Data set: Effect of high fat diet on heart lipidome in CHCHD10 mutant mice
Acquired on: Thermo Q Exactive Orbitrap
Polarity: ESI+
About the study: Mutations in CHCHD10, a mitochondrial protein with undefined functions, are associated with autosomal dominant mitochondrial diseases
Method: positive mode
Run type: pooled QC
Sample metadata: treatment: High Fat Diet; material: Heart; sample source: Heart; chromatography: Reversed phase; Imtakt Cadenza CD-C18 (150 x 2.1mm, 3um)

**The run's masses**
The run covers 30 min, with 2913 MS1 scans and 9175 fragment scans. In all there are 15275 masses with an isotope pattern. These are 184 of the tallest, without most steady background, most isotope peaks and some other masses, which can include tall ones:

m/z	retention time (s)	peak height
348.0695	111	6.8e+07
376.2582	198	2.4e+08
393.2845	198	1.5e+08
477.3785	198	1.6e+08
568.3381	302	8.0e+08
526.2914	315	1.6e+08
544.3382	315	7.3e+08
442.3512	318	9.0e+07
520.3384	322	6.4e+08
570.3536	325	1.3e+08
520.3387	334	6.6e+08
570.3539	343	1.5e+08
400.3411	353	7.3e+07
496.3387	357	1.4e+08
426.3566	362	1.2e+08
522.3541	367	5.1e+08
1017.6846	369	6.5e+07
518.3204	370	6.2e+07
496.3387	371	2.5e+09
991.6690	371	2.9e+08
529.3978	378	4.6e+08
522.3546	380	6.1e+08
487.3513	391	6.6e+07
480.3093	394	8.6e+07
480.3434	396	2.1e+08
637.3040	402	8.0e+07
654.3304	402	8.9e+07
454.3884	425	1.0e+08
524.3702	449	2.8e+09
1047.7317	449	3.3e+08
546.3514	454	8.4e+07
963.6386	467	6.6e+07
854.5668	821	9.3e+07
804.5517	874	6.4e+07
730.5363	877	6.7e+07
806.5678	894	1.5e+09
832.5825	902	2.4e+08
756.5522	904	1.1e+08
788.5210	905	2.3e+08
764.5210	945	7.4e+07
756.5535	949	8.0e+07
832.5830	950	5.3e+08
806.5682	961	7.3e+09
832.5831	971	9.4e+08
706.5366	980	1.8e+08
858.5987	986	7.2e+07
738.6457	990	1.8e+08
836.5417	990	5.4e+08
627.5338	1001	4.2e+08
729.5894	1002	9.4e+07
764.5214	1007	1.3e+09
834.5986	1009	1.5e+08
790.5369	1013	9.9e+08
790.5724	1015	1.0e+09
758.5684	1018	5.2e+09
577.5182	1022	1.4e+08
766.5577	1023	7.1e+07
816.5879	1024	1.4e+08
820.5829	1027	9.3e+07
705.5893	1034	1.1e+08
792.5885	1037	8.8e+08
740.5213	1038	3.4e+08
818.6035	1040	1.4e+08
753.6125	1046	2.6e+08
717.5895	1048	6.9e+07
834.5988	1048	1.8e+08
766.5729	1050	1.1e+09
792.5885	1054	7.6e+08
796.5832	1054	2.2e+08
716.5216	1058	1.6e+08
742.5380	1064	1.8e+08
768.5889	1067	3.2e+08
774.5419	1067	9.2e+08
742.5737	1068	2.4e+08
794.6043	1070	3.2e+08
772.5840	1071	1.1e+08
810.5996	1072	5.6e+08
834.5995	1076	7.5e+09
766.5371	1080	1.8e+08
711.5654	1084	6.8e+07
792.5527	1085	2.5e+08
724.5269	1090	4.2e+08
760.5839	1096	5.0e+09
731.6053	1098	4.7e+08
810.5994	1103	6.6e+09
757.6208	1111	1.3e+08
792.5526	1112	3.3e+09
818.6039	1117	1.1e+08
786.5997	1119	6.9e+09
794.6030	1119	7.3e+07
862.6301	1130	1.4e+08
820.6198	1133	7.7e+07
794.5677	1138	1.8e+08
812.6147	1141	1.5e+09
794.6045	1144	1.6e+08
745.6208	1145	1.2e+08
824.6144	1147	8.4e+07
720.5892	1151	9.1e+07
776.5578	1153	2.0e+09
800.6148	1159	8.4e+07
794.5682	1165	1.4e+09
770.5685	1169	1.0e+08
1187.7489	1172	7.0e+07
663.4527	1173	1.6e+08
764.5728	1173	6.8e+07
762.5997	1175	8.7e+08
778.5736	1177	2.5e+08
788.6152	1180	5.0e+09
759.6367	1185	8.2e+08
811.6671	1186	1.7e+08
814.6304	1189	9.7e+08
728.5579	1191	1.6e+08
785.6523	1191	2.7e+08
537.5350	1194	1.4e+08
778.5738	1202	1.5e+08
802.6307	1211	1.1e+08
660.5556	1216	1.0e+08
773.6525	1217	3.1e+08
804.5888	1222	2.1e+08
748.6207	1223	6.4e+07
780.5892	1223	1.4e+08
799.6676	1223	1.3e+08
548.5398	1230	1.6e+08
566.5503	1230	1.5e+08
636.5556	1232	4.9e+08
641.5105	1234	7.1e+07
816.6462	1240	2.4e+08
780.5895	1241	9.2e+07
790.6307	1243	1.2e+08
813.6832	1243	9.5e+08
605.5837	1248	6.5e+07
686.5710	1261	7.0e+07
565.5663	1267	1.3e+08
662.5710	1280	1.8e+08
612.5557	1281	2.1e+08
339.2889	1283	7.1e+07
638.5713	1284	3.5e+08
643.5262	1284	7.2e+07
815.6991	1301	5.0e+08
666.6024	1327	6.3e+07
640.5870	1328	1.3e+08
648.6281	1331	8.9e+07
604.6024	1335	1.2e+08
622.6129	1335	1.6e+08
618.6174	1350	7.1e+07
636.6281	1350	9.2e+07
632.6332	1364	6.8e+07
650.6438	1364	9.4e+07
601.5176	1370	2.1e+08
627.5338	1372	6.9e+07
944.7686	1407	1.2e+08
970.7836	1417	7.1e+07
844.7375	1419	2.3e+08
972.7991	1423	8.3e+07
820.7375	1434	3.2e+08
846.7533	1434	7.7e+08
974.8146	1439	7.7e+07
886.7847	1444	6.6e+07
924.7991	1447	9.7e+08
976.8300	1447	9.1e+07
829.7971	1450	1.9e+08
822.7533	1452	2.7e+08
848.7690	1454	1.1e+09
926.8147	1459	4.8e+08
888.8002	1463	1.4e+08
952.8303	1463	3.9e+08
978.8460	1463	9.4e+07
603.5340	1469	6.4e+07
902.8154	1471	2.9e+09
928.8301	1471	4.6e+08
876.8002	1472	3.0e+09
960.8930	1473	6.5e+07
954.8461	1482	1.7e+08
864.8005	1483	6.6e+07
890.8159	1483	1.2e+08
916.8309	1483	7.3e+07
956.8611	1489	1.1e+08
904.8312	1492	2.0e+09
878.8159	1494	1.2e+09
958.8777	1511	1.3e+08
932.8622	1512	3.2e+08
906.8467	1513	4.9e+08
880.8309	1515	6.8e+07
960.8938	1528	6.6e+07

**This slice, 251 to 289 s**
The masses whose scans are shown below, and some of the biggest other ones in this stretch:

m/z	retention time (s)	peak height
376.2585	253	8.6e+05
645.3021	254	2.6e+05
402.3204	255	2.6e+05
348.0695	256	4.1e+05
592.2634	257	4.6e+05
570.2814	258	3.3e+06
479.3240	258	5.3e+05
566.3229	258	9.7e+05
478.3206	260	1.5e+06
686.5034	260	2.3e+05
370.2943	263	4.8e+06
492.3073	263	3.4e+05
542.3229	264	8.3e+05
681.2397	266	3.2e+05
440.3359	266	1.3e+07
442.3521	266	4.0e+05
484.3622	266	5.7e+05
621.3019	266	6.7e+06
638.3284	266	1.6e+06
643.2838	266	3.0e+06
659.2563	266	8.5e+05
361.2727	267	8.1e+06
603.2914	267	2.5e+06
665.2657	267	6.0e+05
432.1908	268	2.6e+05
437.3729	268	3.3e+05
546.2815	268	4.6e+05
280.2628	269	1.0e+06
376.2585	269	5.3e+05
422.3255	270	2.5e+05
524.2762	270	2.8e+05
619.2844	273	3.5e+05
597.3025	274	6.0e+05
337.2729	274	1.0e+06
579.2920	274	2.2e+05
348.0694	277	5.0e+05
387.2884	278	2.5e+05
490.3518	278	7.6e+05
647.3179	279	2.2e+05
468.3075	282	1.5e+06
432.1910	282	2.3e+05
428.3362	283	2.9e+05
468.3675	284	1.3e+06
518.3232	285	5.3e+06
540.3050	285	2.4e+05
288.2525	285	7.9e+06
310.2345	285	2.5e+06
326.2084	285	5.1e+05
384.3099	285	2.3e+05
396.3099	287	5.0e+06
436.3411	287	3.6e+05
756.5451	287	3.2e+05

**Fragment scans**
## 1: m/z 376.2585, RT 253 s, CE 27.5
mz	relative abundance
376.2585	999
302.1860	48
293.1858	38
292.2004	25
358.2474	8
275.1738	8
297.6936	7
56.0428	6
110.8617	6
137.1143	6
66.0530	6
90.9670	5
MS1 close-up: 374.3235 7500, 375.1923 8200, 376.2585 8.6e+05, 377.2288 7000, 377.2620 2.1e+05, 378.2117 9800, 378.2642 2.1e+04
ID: [M+H]+ of C21H33N3O3; a weak lead is CC(C)(C)C(=O)Nc1cc(NC(=O)C(C)(C)C)cc(NC(=O)C(C)(C)C)c1 or something close to it.
Annotated peaks: 376.2585 C21H34N3O3+ (precursor) | 358.2474 C21H32N3O2+ | 302.1860 C17H24N3O2+ | 293.1858 C16H25N2O3+
Chance of each structure for C21H33N3O3 [M+H]+: CC(C)(C)C(=O)Nc1cc(NC(=O)C(C)(C)C)cc(NC(=O)C(C)(C)C)c1 0.33 | N-[3,5-bis(2-methylbutanoylamino)phenyl]-2-methylbutanamide, CCC(C)C(=O)Nc1cc(NC(=O)C(C)CC)cc(NC(=O)C(C)CC)c1 0.10 | CC(C)(C)C(=O)Nc1ccc(NC(=O)C(C)(C)C)c(NC(=O)C(C)(C)C)c1 0.03 | not listed 0.54

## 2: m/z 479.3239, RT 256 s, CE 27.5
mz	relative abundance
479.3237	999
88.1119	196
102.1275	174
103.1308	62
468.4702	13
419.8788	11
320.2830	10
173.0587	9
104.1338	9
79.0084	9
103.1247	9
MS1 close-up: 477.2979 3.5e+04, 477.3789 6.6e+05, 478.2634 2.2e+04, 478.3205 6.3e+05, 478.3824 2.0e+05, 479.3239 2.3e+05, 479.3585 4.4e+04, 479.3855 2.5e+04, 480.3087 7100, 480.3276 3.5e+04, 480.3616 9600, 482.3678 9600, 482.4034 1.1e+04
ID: Fragments with one fitting formula: 102.1275 C6H16N+, 88.1119 C5H14N+. Formula: undetermined. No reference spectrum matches.

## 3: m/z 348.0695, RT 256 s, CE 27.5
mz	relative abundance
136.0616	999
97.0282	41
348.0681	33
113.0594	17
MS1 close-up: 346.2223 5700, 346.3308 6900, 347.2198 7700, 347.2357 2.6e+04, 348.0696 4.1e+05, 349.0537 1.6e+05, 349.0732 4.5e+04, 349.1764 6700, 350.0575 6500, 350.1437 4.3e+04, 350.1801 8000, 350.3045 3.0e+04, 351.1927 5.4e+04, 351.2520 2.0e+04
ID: [M+H]+ of C10H14N5O7P; a weak lead is adenosine 5'-monophosphate, Nc1ncnc2c1ncn2C1OC(COP(=O)(O)O)C(O)C1O or something close to it.
Annotated peaks: 348.0681 C10H15N5O7P+ (precursor) | 136.0616 C5H6N5+ | 97.0282 C5H5O2+
Chance of each structure: adenosine 5'-monophosphate, Nc1ncnc2c1ncn2C1OC(COP(=O)(O)O)C(O)C1O as [M+H]+ 0.47 | 2'-Adenylic acid, Nc1ncnc2c1ncn2C1OC(CO)C(O)C1OP(=O)(O)O as [M+H]+ 0.07 | 3'-AMP, Nc1ncnc2c1ncn2C1OC(CO)C(OP(=O)(O)O)C1O as [M+H]+ 0.04 | Alpha-adenosine monophosphate, Nc1ncnc2ncn(C3OC(COP(=O)(O)O)C(O)C3O)c12 as [M+H]+ 0.03 | Nc1ncnc2c1ncn2C1OC(CO)C(O[P+](O)(O)O)C1O as [M]+ 0.03 | not listed 0.36

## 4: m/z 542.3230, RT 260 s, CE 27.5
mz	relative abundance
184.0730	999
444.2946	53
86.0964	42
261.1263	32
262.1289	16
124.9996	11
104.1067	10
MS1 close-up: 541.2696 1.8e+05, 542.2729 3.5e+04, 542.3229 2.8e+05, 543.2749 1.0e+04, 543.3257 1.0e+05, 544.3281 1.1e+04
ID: The ion is C28H49NO7P+. Likely class: Glycerophospholipids.
Annotated peaks: 86.0964 C5H12N+

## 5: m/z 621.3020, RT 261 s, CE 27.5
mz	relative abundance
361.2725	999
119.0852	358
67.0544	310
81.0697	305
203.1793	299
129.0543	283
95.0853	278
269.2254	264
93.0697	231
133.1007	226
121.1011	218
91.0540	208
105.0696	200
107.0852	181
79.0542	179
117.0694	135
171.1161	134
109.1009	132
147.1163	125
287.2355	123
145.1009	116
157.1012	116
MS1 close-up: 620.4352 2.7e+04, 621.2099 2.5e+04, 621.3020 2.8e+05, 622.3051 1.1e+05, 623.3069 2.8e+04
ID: Tentatively the lipid LPI 20:4 (C29H49O12P, [M+H]+).
Annotated peaks: 361.2725 C23H37O3+ | 287.2355 C20H31O+ | 269.2254 C20H29+ | 203.1793 C15H23+ | 171.1161 C13H15+ | 157.1012 C12H13+ | 147.1163 C11H15+ | 145.1009 C11H13+ | 133.1007 C10H13+ | 129.0543 C6H9O3+ | 121.1011 C9H13+ | 119.0852 C9H11+ | 117.0694 C9H9+ | 109.1009 C8H13+ | 107.0852 C8H11+ | 105.0696 C8H9+ | 95.0853 C7H11+ | 93.0697 C7H9+ | 91.0540 C7H7+ | 81.0697 C6H9+ | 79.0542 C6H7+ | 67.0544 C5H7+

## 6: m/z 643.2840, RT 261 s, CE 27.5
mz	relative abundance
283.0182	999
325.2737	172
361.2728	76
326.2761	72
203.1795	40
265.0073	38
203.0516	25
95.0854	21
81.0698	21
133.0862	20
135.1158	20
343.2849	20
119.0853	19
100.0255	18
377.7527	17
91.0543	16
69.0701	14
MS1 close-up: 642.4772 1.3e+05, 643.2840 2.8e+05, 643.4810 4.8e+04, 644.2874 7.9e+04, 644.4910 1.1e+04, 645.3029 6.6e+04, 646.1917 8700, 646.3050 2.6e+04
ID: Appears at about the same time as scan 5, and the two masses fit one molecule, C29H49O12P, as [M+H]+ there and [M+Na]+ here. Likely the lipid LPI 20:4 (C29H49O12P, [M+Na]+).
Annotated peaks: 361.2728 C23H37O3+ | 325.2737 C20H37O3+ | 283.0182 C6H13NaO9P+ | 203.1795 C15H23+

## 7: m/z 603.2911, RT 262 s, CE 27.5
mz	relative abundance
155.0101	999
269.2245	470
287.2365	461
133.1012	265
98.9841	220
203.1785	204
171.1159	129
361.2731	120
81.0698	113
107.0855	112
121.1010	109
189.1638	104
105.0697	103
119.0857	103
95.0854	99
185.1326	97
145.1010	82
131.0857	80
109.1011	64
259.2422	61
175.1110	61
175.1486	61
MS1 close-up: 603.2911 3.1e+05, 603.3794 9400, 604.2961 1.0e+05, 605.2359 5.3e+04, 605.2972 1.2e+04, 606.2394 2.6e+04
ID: Appears at about the same time as scan 5, and the two masses fit one molecule, C29H49O12P, as [M+H]+ there and [M+H-H2O]+ here. So this ion is probably C29H48O11P+.
Annotated peaks: 361.2731 C23H37O3+ | 287.2365 C20H31O+ | 259.2422 C19H31+ | 203.1785 C15H23+ | 189.1638 C14H21+ | 185.1326 C14H17+ | 175.1486 C13H19+ | 175.1110 C12H15O+ | 171.1159 C13H15+ | 155.0101 C3H8O5P+ | 145.1010 C11H13+ | 133.1012 C10H13+ | 131.0857 C10H11+ | 121.1010 C9H13+ | 119.0857 C9H11+ | 109.1011 C8H13+ | 107.0855 C8H11+ | 105.0697 C8H9+ | 98.9841 H4O4P+ | 95.0854 C7H11+ | 81.0698 C6H9+

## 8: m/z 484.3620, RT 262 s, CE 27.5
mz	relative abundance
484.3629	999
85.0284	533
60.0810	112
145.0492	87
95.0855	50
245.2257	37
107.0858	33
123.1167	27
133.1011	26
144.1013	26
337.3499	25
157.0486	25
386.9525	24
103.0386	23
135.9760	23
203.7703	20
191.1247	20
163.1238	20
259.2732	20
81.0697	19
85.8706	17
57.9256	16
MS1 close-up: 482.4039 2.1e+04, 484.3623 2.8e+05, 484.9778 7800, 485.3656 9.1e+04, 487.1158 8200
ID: CAR 20:2;O2, C27H49NO6, [M+H]+; acylcarnitine by its class-specific fragments.
Annotated peaks: 484.3629 C27H50NO6+ (precursor) | 245.2257 C18H29+ | 157.0486 C7H9O4+ | 145.0492 C6H9O4+ | 144.1013 C7H14NO2+ | 133.1011 C10H13+ | 123.1167 C9H15+ | 107.0858 C8H11+ | 103.0386 C4H7O3+ | 95.0855 C7H11+ | 85.0284 C4H5O2+ | 60.0810 C3H10N+

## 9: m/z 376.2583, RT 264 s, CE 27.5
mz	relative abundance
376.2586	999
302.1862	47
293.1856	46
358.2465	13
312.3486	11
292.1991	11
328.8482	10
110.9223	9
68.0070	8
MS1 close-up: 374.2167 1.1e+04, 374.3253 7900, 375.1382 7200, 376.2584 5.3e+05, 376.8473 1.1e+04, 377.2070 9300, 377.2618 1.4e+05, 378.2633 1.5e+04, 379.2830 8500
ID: [M+H]+ of C21H33N3O3; best candidate, uncertain: CC(C)(C)C(=O)Nc1cc(NC(=O)C(C)(C)C)cc(NC(=O)C(C)(C)C)c1. This scan alone may not settle the call.
Annotated peaks: 376.2586 C21H34N3O3+ (precursor) | 302.1862 C17H24N3O2+ | 293.1856 C16H25N2O3+
Chance of each structure for C21H33N3O3 [M+H]+: CC(C)(C)C(=O)Nc1cc(NC(=O)C(C)(C)C)cc(NC(=O)C(C)(C)C)c1 0.51 | N-[3,5-bis(2-methylbutanoylamino)phenyl]-2-methylbutanamide, CCC(C)C(=O)Nc1cc(NC(=O)C(C)CC)cc(NC(=O)C(C)CC)c1 0.09 | CC(C)(C)C(=O)Nc1ccc(NC(=O)C(C)(C)C)c(NC(=O)C(C)(C)C)c1 0.03 | not listed 0.37

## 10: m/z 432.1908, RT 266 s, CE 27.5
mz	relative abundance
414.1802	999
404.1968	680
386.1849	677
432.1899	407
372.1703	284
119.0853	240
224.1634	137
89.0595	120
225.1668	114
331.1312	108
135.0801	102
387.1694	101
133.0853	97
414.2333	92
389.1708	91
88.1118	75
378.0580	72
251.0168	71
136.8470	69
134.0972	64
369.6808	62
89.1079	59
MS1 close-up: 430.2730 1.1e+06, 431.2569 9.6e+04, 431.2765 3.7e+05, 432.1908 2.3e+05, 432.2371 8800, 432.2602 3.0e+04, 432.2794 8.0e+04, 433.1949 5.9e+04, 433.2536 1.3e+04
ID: Best ion formula, uncertain: C25H26N3O4+.
Annotated peaks: 432.1899 C25H26N3O4+ (precursor) | 414.1802 C25H24N3O3+ | 404.1968 C24H26N3O3+ | 387.1694 C24H23N2O3+ | 386.1849 C24H24N3O2+ | 372.1703 C23H22N3O2+ | 135.0801 C9H11O+ | 134.0972 C9H12N+ | 119.0853 C9H11+ | 89.1079 C4H13N2+ | 88.1118 C5H14N+

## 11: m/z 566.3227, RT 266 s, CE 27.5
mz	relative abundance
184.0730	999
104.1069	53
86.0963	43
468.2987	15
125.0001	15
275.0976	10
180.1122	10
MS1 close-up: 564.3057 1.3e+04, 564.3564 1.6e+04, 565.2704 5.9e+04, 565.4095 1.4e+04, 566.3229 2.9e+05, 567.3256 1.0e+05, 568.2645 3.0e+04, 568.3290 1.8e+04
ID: Best ion formula, uncertain: C30H49NO7P+.
Annotated peaks: 104.1069 C5H14NO+ | 86.0963 C5H12N+

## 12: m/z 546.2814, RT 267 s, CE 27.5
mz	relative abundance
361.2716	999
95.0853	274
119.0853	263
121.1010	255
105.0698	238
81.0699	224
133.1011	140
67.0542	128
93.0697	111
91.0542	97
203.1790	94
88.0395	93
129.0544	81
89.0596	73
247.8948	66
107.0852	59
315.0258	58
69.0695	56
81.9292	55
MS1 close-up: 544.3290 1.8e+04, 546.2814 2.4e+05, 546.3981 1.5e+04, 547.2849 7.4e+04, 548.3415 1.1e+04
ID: The ion is C26H45NO9P+. Likely class: Glycerophospholipids.
Annotated peaks: 203.1790 C15H23+ | 133.1011 C10H13+ | 129.0544 C6H9O3+ | 121.1010 C9H13+ | 119.0853 C9H11+ | 107.0852 C8H11+ | 105.0698 C8H9+ | 95.0853 C7H11+ | 93.0697 C7H9+ | 91.0542 C7H7+ | 89.0596 C4H9O2+ | 88.0395 C3H6NO2+ | 81.0699 C6H9+ | 69.0695 C5H9+ | 67.0542 C5H7+

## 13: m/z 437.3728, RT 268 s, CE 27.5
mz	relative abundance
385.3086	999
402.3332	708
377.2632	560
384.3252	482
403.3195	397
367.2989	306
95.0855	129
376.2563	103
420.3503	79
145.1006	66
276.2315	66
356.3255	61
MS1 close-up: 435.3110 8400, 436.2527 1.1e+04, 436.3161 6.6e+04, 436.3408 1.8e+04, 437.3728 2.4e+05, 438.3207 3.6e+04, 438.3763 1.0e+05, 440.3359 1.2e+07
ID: Fragments with one fitting formula: 145.1006 C11H13+, 95.0855 C7H11+. Formula: undetermined. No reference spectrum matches.

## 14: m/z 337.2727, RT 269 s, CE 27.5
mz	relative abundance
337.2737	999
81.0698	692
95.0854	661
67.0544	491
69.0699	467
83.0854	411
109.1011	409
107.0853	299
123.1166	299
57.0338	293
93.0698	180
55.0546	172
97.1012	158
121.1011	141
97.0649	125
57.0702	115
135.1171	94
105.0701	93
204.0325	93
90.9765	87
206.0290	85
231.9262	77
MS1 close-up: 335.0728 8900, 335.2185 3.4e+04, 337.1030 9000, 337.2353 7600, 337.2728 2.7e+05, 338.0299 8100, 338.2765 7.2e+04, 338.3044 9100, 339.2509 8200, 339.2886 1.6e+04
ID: Likely the lipid MG 18:2 (C21H38O4, [M+H-H2O]+).
Annotated peaks: 337.2737 C21H37O3+ (precursor) | 135.1171 C10H15+ | 123.1166 C9H15+ | 121.1011 C9H13+ | 109.1011 C8H13+ | 107.0853 C8H11+ | 105.0701 C8H9+ | 97.1012 C7H13+ | 97.0649 C6H9O+ | 95.0854 C7H11+ | 93.0698 C7H9+ | 83.0854 C6H11+ | 81.0698 C6H9+ | 69.0699 C5H9+ | 67.0544 C5H7+ | 57.0702 C4H9+ | 57.0338 C3H5O+ | 55.0546 C4H7+

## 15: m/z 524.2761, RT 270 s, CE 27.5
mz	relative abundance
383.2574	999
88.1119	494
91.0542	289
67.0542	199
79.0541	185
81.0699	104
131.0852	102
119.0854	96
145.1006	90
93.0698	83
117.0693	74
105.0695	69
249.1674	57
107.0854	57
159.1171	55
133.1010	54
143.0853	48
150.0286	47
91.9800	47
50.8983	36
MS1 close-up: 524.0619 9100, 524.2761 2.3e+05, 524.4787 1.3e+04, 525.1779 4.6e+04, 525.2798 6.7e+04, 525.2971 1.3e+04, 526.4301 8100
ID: Mass differences fit C2H8NO4P to 383.2574. Ranked ion formulas (unconfirmed): C27H43NO7P+, score 0.76. If right, neutral C27H42NO7P, [M+H]+. Assuming C27H43NO7P+: fragments: 383.2574 C25H35O3+, 159.1171 C12H15+, 145.1006 C11H13+, 143.0853 C11H11+, 133.1010 C10H13+, 131.0852 C10H11+, 119.0854 C9H11+, 117.0693 C9H9+, 107.0854 C8H11+, 105.0695 C8H9+, 93.0698 C7H9+, 91.0542 C7H7+, 88.1119 C5H14N+, 81.0699 C6H9+, 79.0541 C6H7+, 67.0542 C5H7+. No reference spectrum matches. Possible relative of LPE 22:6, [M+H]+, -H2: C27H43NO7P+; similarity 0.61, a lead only.

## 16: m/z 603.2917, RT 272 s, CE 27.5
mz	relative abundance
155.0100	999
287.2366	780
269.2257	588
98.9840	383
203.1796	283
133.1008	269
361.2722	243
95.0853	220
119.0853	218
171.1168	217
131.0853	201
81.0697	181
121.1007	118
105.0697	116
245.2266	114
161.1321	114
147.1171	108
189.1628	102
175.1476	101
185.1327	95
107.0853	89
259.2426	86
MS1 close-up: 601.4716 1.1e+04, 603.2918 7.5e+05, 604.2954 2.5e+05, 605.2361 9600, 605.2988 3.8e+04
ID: Elutes with scan 5, and the two masses fit one molecule, C29H49O12P, as [M+H]+ there and [M+H-H2O]+ here. The ion is then C29H48O11P+.
Annotated peaks: 361.2722 C23H37O3+ | 287.2366 C20H31O+ | 269.2257 C20H29+ | 259.2426 C19H31+ | 245.2266 C18H29+ | 203.1796 C15H23+ | 189.1628 C14H21+ | 185.1327 C14H17+ | 175.1476 C13H19+ | 171.1168 C13H15+ | 161.1321 C12H17+ | 155.0100 C3H8O5P+ | 147.1171 C11H15+ | 133.1008 C10H13+ | 131.0853 C10H11+ | 121.1007 C9H13+ | 119.0853 C9H11+ | 107.0853 C8H11+ | 105.0697 C8H9+ | 98.9840 H4O4P+ | 95.0853 C7H11+ | 81.0697 C6H9+

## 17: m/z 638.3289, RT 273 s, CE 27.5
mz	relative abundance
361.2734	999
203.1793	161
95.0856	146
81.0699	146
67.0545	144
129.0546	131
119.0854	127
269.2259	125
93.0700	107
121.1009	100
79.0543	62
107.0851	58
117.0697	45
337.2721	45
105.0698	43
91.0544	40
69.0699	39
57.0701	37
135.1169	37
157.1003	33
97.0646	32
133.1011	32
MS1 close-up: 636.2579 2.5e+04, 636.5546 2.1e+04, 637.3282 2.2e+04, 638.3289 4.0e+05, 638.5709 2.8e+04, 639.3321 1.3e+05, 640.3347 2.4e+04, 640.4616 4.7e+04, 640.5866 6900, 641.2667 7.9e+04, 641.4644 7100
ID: Comes out with scan 6, and the two masses fit one molecule, C29H49O12P, as [M+Na]+ there and [M+NH4]+ here. Tentatively the lipid LPI 20:4 (C29H49O12P, [M+NH4]+).
Annotated peaks: 361.2734 C23H37O3+ | 337.2721 C21H37O3+ | 269.2259 C20H29+ | 203.1793 C15H23+ | 129.0546 C6H9O3+ | 121.1009 C9H13+ | 119.0854 C9H11+ | 117.0697 C9H9+ | 107.0851 C8H11+ | 105.0698 C8H9+ | 95.0856 C7H11+ | 93.0700 C7H9+ | 91.0544 C7H7+ | 81.0699 C6H9+ | 79.0543 C6H7+ | 67.0545 C5H7+

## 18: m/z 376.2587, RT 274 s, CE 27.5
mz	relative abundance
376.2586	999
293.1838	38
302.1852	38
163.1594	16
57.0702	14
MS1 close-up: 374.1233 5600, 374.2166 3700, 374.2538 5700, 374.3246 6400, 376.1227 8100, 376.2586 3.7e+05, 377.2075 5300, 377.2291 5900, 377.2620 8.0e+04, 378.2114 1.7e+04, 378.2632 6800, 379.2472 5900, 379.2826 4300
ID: Best ion formula, uncertain: C21H34N3O3+. This spectrum alone may not be enough to confirm it.

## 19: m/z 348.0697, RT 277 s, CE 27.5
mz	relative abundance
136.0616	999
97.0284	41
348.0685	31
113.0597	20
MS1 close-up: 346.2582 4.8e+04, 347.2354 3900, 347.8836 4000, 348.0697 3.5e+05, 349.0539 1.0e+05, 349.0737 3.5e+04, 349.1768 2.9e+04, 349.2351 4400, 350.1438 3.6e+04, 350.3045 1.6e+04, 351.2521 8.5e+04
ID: [M+H]+ of C10H14N5O7P; a weak lead is adenosine 5'-monophosphate, Nc1ncnc2c1ncn2C1OC(COP(=O)(O)O)C(O)C1O or something close to it.
Annotated peaks: 348.0685 C10H15N5O7P+ (precursor) | 136.0616 C5H6N5+ | 97.0284 C5H5O2+
Chance of each structure for C10H14N5O7P [M+H]+: adenosine 5'-monophosphate, Nc1ncnc2c1ncn2C1OC(COP(=O)(O)O)C(O)C1O 0.47 | 2'-Adenylic acid, Nc1ncnc2c1ncn2C1OC(CO)C(O)C1OP(=O)(O)O 0.06 | 3'-AMP, Nc1ncnc2c1ncn2C1OC(CO)C(OP(=O)(O)O)C1O 0.04 | Alpha-adenosine monophosphate, Nc1ncnc2ncn(C3OC(COP(=O)(O)O)C(O)C3O)c12 0.04 | not listed 0.39

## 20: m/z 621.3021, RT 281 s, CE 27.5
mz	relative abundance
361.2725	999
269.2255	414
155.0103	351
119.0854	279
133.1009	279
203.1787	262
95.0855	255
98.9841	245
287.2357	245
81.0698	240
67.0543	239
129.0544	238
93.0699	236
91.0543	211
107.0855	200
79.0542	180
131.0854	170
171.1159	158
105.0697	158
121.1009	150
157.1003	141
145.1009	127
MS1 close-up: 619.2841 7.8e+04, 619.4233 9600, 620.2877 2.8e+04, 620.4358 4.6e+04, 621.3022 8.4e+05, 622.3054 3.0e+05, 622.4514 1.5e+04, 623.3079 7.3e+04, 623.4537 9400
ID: This mass peaks at the same time as that of scan 6, and together they fit one molecule, C29H49O12P, as [M+Na]+ there and [M+H]+ here. Likely the lipid LPI 20:4 (C29H49O12P, [M+H]+).
Annotated peaks: 361.2725 C23H37O3+ | 287.2357 C20H31O+ | 269.2255 C20H29+ | 203.1787 C15H23+ | 171.1159 C13H15+ | 157.1003 C12H13+ | 155.0103 C3H8O5P+ | 145.1009 C11H13+ | 133.1009 C10H13+ | 131.0854 C10H11+ | 129.0544 C6H9O3+ | 121.1009 C9H13+ | 119.0854 C9H11+ | 107.0855 C8H11+ | 105.0697 C8H9+ | 98.9841 H4O4P+ | 95.0855 C7H11+ | 93.0699 C7H9+ | 91.0543 C7H7+ | 81.0698 C6H9+ | 79.0542 C6H7+ | 67.0543 C5H7+

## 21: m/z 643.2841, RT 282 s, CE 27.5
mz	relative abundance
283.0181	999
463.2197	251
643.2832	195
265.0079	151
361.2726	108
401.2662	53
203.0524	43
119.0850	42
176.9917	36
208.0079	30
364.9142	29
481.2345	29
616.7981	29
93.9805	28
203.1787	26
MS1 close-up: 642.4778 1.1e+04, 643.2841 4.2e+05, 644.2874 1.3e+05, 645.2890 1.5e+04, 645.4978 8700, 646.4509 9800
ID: This mass peaks at the same time as that of scan 5, and together they fit one molecule, C29H49O12P, as [M+H]+ there and [M+Na]+ here. Likely the lipid LPI 20:4 (C29H49O12P, [M+Na]+).
Annotated peaks: 643.2832 C29H49NaO12P+ (precursor) | 463.2197 C23H37NaO6P+ | 283.0181 C6H13NaO9P+ | 265.0079 C6H11NaO8P+ | 203.0524 C6H12NaO6+ | 119.0850 C9H11+

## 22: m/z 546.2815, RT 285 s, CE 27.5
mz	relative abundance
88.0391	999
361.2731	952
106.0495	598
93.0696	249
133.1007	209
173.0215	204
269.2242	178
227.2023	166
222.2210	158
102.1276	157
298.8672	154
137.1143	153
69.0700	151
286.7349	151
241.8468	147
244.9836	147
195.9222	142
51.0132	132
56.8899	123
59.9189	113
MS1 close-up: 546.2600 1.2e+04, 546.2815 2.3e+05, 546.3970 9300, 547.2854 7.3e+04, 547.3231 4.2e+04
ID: Likely the lipid LPS 20:4 (C26H44NO9P, [M+H]+).
Annotated peaks: 361.2731 C23H37O3+ | 244.9836 C8H6O7P+ | 222.2210 C15H28N+ | 173.0215 C3H10O6P+ | 133.1007 C10H13+ | 106.0495 C3H8NO3+ | 102.1276 C6H16N+ | 93.0696 C7H9+ | 88.0391 C3H6NO2+ | 69.0700 C5H9+

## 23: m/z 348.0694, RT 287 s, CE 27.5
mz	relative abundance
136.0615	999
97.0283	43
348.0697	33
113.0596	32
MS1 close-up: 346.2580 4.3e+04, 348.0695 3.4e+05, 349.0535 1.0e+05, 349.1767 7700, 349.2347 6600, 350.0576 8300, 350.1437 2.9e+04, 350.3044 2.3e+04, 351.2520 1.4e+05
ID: [M+H]+ of C10H14N5O7P; a weak lead is adenosine 5'-monophosphate, Nc1ncnc2c1ncn2C1OC(COP(=O)(O)O)C(O)C1O or something close to it.
Annotated peaks: 348.0697 C10H15N5O7P+ (precursor) | 136.0615 C5H6N5+ | 97.0283 C5H5O2+
Chance of each structure: adenosine 5'-monophosphate, Nc1ncnc2c1ncn2C1OC(COP(=O)(O)O)C(O)C1O as [M+H]+ 0.47 | 2'-Adenylic acid, Nc1ncnc2c1ncn2C1OC(CO)C(O)C1OP(=O)(O)O as [M+H]+ 0.07 | 3'-AMP, Nc1ncnc2c1ncn2C1OC(CO)C(OP(=O)(O)O)C1O as [M+H]+ 0.04 | Alpha-adenosine monophosphate, Nc1ncnc2ncn(C3OC(COP(=O)(O)O)C(O)C3O)c12 as [M+H]+ 0.04 | Nc1ncnc2c1ncn2C1OC(CO)C(O[P+](O)(O)O)C1O as [M]+ 0.03 | not listed 0.35

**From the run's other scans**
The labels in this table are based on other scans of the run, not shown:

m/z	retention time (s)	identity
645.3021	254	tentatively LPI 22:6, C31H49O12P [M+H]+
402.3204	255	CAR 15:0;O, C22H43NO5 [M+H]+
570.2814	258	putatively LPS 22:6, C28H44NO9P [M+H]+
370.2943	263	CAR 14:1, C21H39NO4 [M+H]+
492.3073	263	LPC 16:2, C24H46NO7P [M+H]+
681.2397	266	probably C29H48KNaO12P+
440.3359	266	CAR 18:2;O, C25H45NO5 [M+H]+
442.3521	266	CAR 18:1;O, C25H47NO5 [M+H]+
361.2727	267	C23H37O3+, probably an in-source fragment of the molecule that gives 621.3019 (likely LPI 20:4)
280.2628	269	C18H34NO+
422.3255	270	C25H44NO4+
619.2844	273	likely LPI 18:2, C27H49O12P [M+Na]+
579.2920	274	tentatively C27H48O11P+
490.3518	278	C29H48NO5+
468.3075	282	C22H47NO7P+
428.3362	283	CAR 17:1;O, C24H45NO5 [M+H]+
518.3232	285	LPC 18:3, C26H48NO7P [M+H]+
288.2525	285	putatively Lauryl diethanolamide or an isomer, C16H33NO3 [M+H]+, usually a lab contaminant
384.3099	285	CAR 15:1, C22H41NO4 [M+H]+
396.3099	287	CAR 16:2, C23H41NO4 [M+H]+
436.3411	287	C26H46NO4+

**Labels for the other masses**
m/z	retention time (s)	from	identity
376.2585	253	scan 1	tentatively CC(C)(C)C(=O)Nc1cc(NC(=O)C(C)(C)C)cc(NC(=O)C(C)(C)C)c1 or an isomer, C21H33N3O3 [M+H]+, usually a lab contaminant
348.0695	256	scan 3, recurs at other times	tentatively adenosine 5'-monophosphate or an isomer, C10H14N5O7P [M+H]+ (perhaps background, or a peak's tail)
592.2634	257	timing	probably [M+Na]+ of the molecule that gives 570.2814 (putatively LPS 22:6)
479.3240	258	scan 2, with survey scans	probably an isotope peak of 478.3206
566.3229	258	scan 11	tentatively C30H49NO7P+
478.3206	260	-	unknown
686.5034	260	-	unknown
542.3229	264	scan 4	C28H49NO7P+
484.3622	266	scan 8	CAR 20:2;O2, C27H49NO6 [M+H]+
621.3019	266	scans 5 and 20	likely LPI 20:4, C29H49O12P [M+H]+
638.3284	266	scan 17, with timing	probably [M+NH4]+ of the molecule that gives 621.3019 (likely LPI 20:4)
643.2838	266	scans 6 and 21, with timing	probably [M+Na]+ of the molecule that gives 621.3019 (likely LPI 20:4)
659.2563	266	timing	probably [M+K]+ of the molecule that gives 621.3019 (likely LPI 20:4)
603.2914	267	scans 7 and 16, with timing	probably [M+H-H2O]+ of the molecule that gives 621.3019 (likely LPI 20:4)
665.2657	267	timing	probably [M+2Na-H]+ of the molecule that gives 621.3019 (likely LPI 20:4)
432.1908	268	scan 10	tentatively C25H26N3O4+
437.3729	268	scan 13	unknown
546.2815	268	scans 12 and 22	likely LPS 20:4, C26H44NO9P [M+H]+
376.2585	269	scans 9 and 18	tentatively CC(C)(C)C(=O)Nc1cc(NC(=O)C(C)(C)C)cc(NC(=O)C(C)(C)C)c1, C21H33N3O3 [M+H]+, usually a lab contaminant
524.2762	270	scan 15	unknown
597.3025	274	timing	probably [M+H]+ of the molecule that gives 619.2844 (likely LPI 18:2)
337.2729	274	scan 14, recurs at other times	likely MG 18:2, C21H38O4 [M+H-H2O]+ (perhaps background, or a peak's tail)
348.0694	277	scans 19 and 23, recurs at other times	tentatively adenosine 5'-monophosphate or an isomer, C10H14N5O7P [M+H]+ (perhaps background, or a peak's tail)
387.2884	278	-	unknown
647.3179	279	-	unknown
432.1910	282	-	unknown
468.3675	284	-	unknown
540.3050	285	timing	probably [M+Na]+ of the molecule that gives 518.3232 (LPC 18:3)
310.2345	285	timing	probably [M+Na]+ of the molecule that gives 288.2525 (putatively Lauryl diethanolamide or an isomer), usually a lab contaminant
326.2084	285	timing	probably [M+K]+ of the molecule that gives 288.2525 (putatively Lauryl diethanolamide or an isomer), usually a lab contaminant
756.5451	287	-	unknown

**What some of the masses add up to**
- At 258 s, 2 masses probably come from one molecule, putatively LPS 22:6 (C28H44NO9P): 570.2814 [M+H]+ and 592.2634 [M+Na]+.
- At 266 s, 7 masses probably come from one molecule, likely LPI 20:4 (C29H49O12P): 621.3019 [M+H]+, 643.2838 [M+Na]+, 638.3284 [M+NH4]+, 659.2563 [M+K]+, 603.2914 [M+H-H2O]+, 665.2657 [M+2Na-H]+ and 361.2727 fragment.
- At 273 s, 2 masses probably come from one molecule, likely LPI 18:2 (C27H49O12P): 619.2844 [M+Na]+ and 597.3025 [M+H]+.
- At 285 s, 2 masses probably come from one molecule, LPC 18:3 (C26H48NO7P): 518.3232 [M+H]+ and 540.3050 [M+Na]+.
- At 285 s, 3 masses probably come from one molecule, putatively Lauryl diethanolamide or an isomer (C16H33NO3), usually a lab contaminant: 288.2525 [M+H]+, 310.2345 [M+Na]+ and 326.2084 [M+K]+.